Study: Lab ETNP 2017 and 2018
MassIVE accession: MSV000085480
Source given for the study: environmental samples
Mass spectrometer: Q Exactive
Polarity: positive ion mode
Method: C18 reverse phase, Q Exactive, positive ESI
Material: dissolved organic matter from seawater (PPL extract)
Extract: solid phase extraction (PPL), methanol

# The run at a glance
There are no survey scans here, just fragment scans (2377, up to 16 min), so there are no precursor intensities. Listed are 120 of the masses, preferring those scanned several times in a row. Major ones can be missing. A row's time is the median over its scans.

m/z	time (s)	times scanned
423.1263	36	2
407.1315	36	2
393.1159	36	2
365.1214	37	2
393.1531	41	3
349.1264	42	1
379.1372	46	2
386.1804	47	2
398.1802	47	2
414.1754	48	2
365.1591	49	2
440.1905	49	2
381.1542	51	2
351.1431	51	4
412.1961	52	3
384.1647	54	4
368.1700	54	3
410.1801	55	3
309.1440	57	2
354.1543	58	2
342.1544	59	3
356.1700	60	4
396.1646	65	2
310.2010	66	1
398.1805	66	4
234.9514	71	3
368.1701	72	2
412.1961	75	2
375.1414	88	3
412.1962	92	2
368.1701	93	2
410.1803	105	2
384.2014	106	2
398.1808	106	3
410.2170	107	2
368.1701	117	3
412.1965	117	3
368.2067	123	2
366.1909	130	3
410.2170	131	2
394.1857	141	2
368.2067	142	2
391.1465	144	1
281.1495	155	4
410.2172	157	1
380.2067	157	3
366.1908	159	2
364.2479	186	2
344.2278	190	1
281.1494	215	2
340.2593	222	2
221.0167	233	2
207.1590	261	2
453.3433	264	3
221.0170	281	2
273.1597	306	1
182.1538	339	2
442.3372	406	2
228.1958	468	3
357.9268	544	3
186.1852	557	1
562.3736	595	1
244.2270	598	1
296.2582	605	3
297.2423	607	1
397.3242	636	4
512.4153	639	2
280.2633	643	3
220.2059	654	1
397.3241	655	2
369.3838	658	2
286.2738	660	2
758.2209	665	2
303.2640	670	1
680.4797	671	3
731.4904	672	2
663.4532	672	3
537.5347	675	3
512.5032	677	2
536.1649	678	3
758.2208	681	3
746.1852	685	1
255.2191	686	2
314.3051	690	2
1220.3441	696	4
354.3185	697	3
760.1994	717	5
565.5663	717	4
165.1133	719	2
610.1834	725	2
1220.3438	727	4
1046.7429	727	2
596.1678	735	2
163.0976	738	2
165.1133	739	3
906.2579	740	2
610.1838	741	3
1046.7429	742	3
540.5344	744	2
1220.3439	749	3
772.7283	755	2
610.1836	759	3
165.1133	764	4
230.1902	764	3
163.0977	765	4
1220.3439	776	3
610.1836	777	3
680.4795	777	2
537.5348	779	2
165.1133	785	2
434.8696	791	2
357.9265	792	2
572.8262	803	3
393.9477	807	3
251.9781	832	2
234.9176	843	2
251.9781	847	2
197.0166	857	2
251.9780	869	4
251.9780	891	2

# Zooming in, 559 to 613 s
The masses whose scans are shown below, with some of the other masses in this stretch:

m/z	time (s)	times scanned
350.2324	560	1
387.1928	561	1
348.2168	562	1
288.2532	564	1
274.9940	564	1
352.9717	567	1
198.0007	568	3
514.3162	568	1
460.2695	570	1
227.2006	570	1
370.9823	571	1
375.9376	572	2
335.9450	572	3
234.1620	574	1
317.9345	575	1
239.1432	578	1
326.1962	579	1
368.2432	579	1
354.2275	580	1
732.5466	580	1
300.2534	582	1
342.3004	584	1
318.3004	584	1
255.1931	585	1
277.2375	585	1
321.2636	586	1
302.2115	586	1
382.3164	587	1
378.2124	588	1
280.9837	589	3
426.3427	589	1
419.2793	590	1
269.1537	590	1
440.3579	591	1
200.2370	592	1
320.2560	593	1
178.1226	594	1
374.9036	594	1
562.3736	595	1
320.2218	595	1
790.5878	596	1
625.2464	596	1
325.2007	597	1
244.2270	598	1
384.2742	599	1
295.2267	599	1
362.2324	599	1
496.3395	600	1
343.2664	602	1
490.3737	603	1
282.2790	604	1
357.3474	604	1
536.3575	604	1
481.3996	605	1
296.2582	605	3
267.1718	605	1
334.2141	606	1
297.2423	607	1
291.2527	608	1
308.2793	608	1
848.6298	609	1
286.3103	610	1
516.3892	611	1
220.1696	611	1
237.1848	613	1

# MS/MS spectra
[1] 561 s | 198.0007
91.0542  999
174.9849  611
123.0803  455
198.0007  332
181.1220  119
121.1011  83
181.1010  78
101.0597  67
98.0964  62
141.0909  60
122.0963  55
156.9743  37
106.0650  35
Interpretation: No formula scored well. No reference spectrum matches.

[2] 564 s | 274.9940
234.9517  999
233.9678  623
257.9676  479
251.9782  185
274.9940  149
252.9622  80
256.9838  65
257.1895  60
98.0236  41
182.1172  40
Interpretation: Reads as inorganic or metal-containing ion.

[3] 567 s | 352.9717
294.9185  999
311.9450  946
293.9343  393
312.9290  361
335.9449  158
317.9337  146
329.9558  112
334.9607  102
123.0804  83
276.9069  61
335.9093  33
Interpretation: Reads as inorganic or metal-containing ion.

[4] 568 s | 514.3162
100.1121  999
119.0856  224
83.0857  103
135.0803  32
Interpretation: Best ion formula, uncertain: C30H44NO6+.
Annotated peaks: 83.0857 = C6H11+; 100.1121 = C6H14N+; 119.0856 = C9H11+

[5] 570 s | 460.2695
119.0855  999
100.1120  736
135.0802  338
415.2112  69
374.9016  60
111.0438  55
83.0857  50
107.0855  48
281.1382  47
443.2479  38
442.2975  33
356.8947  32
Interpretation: Best ion formula, uncertain: C26H38NO6+. This ion alone may not settle the call.
Annotated peaks: 83.0857 = C6H11+; 100.1120 = C6H14N+; 107.0855 = C8H11+; 111.0438 = C6H7O2+; 119.0855 = C9H11+; 135.0802 = C9H11O+; 281.1382 = C15H21O5+; 415.2112 = C24H31O6+ (loss of C2H7N)

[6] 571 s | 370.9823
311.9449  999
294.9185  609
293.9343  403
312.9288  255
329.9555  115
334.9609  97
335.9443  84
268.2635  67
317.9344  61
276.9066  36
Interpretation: Reads as inorganic or metal-containing ion.

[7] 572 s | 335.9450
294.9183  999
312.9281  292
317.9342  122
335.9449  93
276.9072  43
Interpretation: Reads as inorganic or metal-containing ion.

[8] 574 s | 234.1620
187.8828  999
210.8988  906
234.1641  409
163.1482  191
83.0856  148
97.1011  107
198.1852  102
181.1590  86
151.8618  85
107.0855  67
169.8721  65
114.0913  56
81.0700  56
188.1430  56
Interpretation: Losses from the precursor: HCl to 198.1852. Fragments with one fitting formula: 163.1482 C12H19+, 114.0913 C6H12NO+, 107.0855 C8H11+, 97.1011 C7H13+, 83.0856 C6H11+, 81.0700 C6H9+. No formula scored well. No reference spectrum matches.

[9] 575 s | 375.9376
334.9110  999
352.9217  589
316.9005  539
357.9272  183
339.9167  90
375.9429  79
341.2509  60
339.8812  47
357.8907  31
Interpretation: Reads as inorganic or metal-containing ion.

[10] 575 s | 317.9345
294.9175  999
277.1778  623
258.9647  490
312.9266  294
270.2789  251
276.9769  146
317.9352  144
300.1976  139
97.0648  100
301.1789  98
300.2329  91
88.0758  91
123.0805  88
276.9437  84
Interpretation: Fragments with one fitting formula: 97.0648 C6H9O+, 88.0758 C4H10NO+. No formula scored well. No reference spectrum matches.

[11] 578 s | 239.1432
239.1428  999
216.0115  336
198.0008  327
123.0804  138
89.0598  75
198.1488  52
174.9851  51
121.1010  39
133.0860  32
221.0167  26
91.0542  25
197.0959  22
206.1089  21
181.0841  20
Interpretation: Fragments with one fitting formula: 133.0860 C6H13O3+, 121.1010 C9H13+, 91.0542 C7H7+, 89.0598 C4H9O2+. Possible markers: 89.0598 (polyethylene glycol unit). No formula scored well. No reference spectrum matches.

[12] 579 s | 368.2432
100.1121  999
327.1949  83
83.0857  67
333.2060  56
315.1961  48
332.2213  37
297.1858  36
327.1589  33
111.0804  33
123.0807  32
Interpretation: Best ion formula, uncertain: C20H34NO5+.
Annotated peaks: 83.0857 = C6H11+; 315.1961 = C20H27O3+ (loss of 2 H2O + NH3); 333.2060 = C20H29O4+ (loss of H2O + NH3)

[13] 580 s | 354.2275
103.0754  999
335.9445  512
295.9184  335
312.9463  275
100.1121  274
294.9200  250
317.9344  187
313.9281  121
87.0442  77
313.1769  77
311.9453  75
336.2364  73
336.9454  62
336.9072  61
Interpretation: Best ion formula, uncertain: C19H32NO5+. A better scan would help confirm this. Much of the strong signal is not assigned to this ion.

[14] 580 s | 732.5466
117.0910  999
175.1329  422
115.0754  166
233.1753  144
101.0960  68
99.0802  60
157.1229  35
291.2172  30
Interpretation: Likely PPG (12), CC(O)COC(C)COC(C)COC(C)COC(C)COC(C)COC(C)COC(C)COC(C)COC(C)COC(C)COC(C)CO (C36H74O13, [M+NH4]+).
Annotated peaks: 99.0802 = C6H11O+; 101.0960 = C6H13O+; 115.0754 = C6H11O2+; 117.0910 = C6H13O2+; 175.1329 = C9H19O3+; 233.1753 = C12H25O4+
Ranked candidates for C36H74O13 [M+NH4]+: PPG (12), CC(O)COC(C)COC(C)COC(C)COC(C)COC(C)COC(C)COC(C)COC(C)COC(C)COC(C)COC(C)CO 89%; something else 11%

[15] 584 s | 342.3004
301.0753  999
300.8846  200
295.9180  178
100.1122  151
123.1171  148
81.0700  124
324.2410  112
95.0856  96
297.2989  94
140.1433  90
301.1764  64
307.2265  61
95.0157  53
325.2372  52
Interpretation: Fragments with one fitting formula: 140.1433 C9H18N+, 123.1171 C9H15+, 100.1122 C6H14N+, 95.0856 C7H11+, 81.0700 C6H9+. No formula scored well. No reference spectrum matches.

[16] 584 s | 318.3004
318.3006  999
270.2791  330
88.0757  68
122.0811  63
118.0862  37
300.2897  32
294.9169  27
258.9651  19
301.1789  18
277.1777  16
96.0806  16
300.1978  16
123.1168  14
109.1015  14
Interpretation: Ion formula C18H40NO3+; adduct and structure open.
Annotated peaks: 88.0757 = C4H10NO+; 96.0806 = C6H10N+; 109.1015 = C8H13+; 118.0862 = C5H12NO2+; 122.0811 = C4H12NO3+; 123.1168 = C9H15+; 270.2791 = C17H36NO+ (loss of CH4O2); 300.2897 = C18H38NO2+ (loss of H2O); 318.3006 = C18H40NO3+ precursor
Ranked candidates for C18H39NO3 [M+H]+: N,N-bis(2-hydroxyethyl)tetradecan-1-amine oxide, CCCCCCCCCCCCCC[N+]([O-])(CCO)CCO 27%; something else 73%

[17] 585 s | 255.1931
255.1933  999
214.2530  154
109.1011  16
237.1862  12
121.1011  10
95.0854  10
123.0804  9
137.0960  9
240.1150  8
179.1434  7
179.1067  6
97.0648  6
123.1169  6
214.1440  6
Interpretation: No formula scored well. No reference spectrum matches.

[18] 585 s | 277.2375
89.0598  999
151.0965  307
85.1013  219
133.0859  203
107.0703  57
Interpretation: Likely 2-[2-(2-nonoxyethoxy)ethoxy]ethanol, CCCCCCCCCOCCOCCOCCO (C15H32O4, [M+H]+).
Annotated peaks: 85.1013 = C6H13+ from *CCCCCC; 107.0703 = C4H11O3+ from *OCCOCCO; 151.0965 = C6H15O4+ from *OCCOCCOCCO
Ranked candidates for C15H32O4 [M+H]+: 2-[2-(2-nonoxyethoxy)ethoxy]ethanol, CCCCCCCCCOCCOCCOCCO 74%; 2-[2-[2-(2-methyloctoxy)ethoxy]ethoxy]ethanol, CCCCCCC(C)COCCOCCOCCO 3%; something else 23%

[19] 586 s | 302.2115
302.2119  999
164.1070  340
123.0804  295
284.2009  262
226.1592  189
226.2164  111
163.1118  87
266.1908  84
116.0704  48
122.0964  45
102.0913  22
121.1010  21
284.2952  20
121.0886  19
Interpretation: C19H28NO2+; most likely C19H27NO2 as [M+H]+. No structure assigned.
Annotated peaks: 102.0913 = C5H12NO+; 116.0704 = C5H10NO2+; 121.1010 = C9H13+; 122.0964 = C8H12N+; 123.0804 = C8H11O+; 163.1118 = C11H15O+; 164.1070 = C10H14NO+; 226.1592 = C16H20N+ (loss of C3H8O2); 266.1908 = C19H24N+ (loss of 2 H2O); 284.2009 = C19H26NO+ (loss of H2O); 302.2119 = C19H28NO2+ precursor
Ranked candidates for C19H27NO2 [M+H]+: CN1CC2C3CC(=O)CC3(C)CCC2C2(C)CCC(=O)C=C12 10%; CN1C(=O)CCC2(C)C1=CCC1C3CCC(=O)C3(C)CCC12 6%; something else 84%

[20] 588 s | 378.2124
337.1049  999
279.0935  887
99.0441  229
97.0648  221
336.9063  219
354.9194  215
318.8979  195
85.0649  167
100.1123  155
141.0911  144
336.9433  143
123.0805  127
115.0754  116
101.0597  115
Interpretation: Ion formula C17H32NO8+; adduct and structure open. A better scan would help confirm this.

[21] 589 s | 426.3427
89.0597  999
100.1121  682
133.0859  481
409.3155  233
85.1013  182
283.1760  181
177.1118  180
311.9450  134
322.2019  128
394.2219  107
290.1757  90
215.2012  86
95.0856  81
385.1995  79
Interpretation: Ion formula C21H48NO7+; adduct and structure open.
Annotated peaks: 85.1013 = C6H13+; 89.0597 = C4H9O2+; 95.0856 = C7H11+; 133.0859 = C6H13O3+; 177.1118 = C8H17O4+; 215.2012 = C13H27O2+; 283.1760 = C12H27O7+; 409.3155 = C21H45O7+ (loss of NH3)

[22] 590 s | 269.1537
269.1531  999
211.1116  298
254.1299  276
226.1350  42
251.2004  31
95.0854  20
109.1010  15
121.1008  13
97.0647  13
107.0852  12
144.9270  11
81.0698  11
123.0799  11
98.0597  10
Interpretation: Ion formula C18H21O2+; adduct and structure open.
Annotated peaks: 95.0854 = C7H11+; 97.0647 = C6H9O+; 109.1010 = C8H13+; 121.1008 = C9H13+; 211.1116 = C15H15O+ (loss of C3H6O); 226.1350 = C16H18O+•; 254.1299 = C17H18O2+•; 269.1531 = C18H21O2+ precursor

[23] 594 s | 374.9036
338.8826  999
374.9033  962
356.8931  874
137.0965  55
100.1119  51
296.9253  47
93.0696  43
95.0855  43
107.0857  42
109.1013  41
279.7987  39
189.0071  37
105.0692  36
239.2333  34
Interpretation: Reads as inorganic or metal-containing ion.

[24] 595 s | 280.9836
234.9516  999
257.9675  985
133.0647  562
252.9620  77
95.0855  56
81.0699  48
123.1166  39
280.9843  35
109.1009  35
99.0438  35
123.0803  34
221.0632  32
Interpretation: Reads as inorganic or metal-containing ion.

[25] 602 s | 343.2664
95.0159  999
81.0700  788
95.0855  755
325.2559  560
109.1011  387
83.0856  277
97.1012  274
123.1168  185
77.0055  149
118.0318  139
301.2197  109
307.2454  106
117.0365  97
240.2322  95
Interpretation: Best ion formula, uncertain: C20H39O2S+.
Annotated peaks: 77.0055 = C2H5OS+; 81.0700 = C6H9+; 83.0856 = C6H11+; 95.0159 = C2H7O2S+; 95.0855 = C7H11+; 97.1012 = C7H13+; 109.1011 = C8H13+; 117.0365 = C5H9OS+; 123.1168 = C9H15+; 301.2197 = C17H33O2S+ (loss of C3H6); 307.2454 = C20H35S+ (loss of 2 H2O); 325.2559 = C20H37OS+ (loss of H2O)

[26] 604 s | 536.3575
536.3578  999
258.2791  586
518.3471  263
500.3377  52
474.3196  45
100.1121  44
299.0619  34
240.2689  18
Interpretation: Best ion formula, uncertain: C30H50NO7+.
Annotated peaks: 100.1121 = C6H14N+; 258.2791 = C16H36NO+; 500.3377 = C30H46NO5+ (loss of 2 H2O); 518.3471 = C30H48NO6+ (loss of H2O); 536.3578 = C30H50NO7+ precursor

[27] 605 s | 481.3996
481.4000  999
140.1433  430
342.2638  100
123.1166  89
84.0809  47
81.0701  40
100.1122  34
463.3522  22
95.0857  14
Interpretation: Ion formula C28H53N2O4+; adduct and structure open.
Annotated peaks: 81.0701 = C6H9+; 84.0809 = C5H10N+; 100.1122 = C6H14N+; 123.1166 = C9H15+; 140.1433 = C9H18N+; 342.2638 = C19H36NO4+; 481.4000 = C28H53N2O4+ precursor

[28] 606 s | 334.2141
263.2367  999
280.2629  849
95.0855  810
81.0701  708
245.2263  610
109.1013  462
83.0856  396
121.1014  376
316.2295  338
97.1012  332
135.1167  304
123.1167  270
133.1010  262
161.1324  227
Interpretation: Fragments with one fitting formula: 161.1324 C12H17+, 135.1167 C10H15+, 133.1010 C10H13+, 123.1167 C9H15+, 121.1014 C9H13+, 109.1013 C8H13+, 97.1012 C7H13+, 95.0855 C7H11+, 83.0856 C6H11+, 81.0701 C6H9+. No formula scored well. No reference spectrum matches.

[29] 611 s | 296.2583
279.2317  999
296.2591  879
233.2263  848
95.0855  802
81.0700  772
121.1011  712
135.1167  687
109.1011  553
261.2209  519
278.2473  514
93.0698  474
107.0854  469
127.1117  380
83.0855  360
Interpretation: Ion formula C18H34NO2+; adduct and structure open.
Annotated peaks: 81.0700 = C6H9+; 83.0855 = C6H11+; 93.0698 = C7H9+; 95.0855 = C7H11+; 107.0854 = C8H11+; 109.1011 = C8H13+; 121.1011 = C9H13+; 127.1117 = C8H15O+; 135.1167 = C10H15+; 233.2263 = C17H29+ (loss of CH5NO2); 261.2209 = C18H29O+ (loss of H2O + NH3); 278.2473 = C18H32NO+ (loss of H2O); 279.2317 = C18H31O2+ (loss of NH3); 296.2591 = C18H34NO2+ precursor

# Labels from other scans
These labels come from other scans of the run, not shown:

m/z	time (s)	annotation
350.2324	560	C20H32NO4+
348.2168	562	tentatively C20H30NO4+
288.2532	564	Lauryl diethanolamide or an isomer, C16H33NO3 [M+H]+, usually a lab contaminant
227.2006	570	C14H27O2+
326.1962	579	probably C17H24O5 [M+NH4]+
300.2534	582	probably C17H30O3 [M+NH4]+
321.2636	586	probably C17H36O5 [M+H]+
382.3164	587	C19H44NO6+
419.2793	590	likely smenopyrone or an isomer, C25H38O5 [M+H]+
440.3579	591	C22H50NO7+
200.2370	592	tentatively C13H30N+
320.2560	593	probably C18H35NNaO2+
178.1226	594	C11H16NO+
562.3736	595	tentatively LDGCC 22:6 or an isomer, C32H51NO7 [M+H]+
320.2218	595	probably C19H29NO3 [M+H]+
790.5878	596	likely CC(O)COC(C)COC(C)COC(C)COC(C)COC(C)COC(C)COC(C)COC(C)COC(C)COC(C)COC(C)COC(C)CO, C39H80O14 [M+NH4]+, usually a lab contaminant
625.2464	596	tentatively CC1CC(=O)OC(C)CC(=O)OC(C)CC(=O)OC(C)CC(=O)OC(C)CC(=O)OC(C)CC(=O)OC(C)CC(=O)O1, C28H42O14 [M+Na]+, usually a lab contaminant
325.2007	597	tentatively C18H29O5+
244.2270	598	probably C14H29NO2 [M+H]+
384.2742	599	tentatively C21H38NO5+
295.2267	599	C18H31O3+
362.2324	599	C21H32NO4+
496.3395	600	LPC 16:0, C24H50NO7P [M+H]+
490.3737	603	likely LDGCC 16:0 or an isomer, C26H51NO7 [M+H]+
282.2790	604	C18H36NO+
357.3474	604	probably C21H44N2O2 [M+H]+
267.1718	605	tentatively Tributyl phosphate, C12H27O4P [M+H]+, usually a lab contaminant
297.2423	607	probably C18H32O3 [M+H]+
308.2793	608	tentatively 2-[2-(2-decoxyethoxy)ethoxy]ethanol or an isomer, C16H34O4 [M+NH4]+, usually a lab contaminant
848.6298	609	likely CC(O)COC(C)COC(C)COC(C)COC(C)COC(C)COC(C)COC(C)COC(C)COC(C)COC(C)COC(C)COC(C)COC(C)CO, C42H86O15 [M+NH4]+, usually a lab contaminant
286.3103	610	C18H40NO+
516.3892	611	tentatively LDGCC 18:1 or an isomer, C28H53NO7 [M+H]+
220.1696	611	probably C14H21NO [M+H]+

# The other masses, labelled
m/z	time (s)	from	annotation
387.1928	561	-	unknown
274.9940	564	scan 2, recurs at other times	probably an inorganic or metal-containing ion (perhaps background, or a peak's tail)
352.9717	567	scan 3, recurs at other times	probably an inorganic or metal-containing ion (perhaps background, or a peak's tail)
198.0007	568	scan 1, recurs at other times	unknown (perhaps background, or a peak's tail)
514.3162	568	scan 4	tentatively C30H44NO6+
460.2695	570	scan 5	tentatively C26H38NO6+
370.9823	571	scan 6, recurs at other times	probably an inorganic or metal-containing ion (perhaps background, or a peak's tail)
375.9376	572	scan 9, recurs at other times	probably an inorganic or metal-containing ion (perhaps background, or a peak's tail)
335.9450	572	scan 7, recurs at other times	probably an inorganic or metal-containing ion (perhaps background, or a peak's tail)
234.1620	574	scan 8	unknown
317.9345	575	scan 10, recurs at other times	unknown (perhaps background, or a peak's tail)
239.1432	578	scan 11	unknown
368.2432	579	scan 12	tentatively C20H34NO5+
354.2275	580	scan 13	tentatively C19H32NO5+ (the spectrum may be mixed)
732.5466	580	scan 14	likely PPG (12), C36H74O13 [M+NH4]+, usually a lab contaminant
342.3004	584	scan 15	unknown
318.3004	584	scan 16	C18H40NO3+
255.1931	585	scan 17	unknown
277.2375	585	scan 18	likely 2-[2-(2-nonoxyethoxy)ethoxy]ethanol, C15H32O4 [M+H]+, usually a lab contaminant
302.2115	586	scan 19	probably C19H27NO2 [M+H]+
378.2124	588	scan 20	probably C17H32NO8+
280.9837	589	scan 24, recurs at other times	probably an inorganic or metal-containing ion (perhaps background, or a peak's tail)
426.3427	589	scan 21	C21H48NO7+
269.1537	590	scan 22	C18H21O2+
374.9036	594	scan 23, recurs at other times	probably an inorganic or metal-containing ion (perhaps background, or a peak's tail)
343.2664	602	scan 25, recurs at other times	tentatively C20H39O2S+ (perhaps background, or a peak's tail)
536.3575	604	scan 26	tentatively C30H50NO7+
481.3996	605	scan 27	C28H53N2O4+
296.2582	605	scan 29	C18H34NO2+
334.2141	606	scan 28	unknown
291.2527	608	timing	probably [M+H]+ of the molecule that gives 308.2793 (tentatively 2-[2-(2-decoxyethoxy)ethoxy]ethanol or an isomer), usually a lab contaminant
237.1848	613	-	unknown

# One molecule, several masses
- At 608 s, 2 masses probably come from one molecule, tentatively 2-[2-(2-decoxyethoxy)ethoxy]ethanol or an isomer (C16H34O4), usually a lab contaminant: 308.2793 [M+NH4]+ and 291.2527 [M+H]+.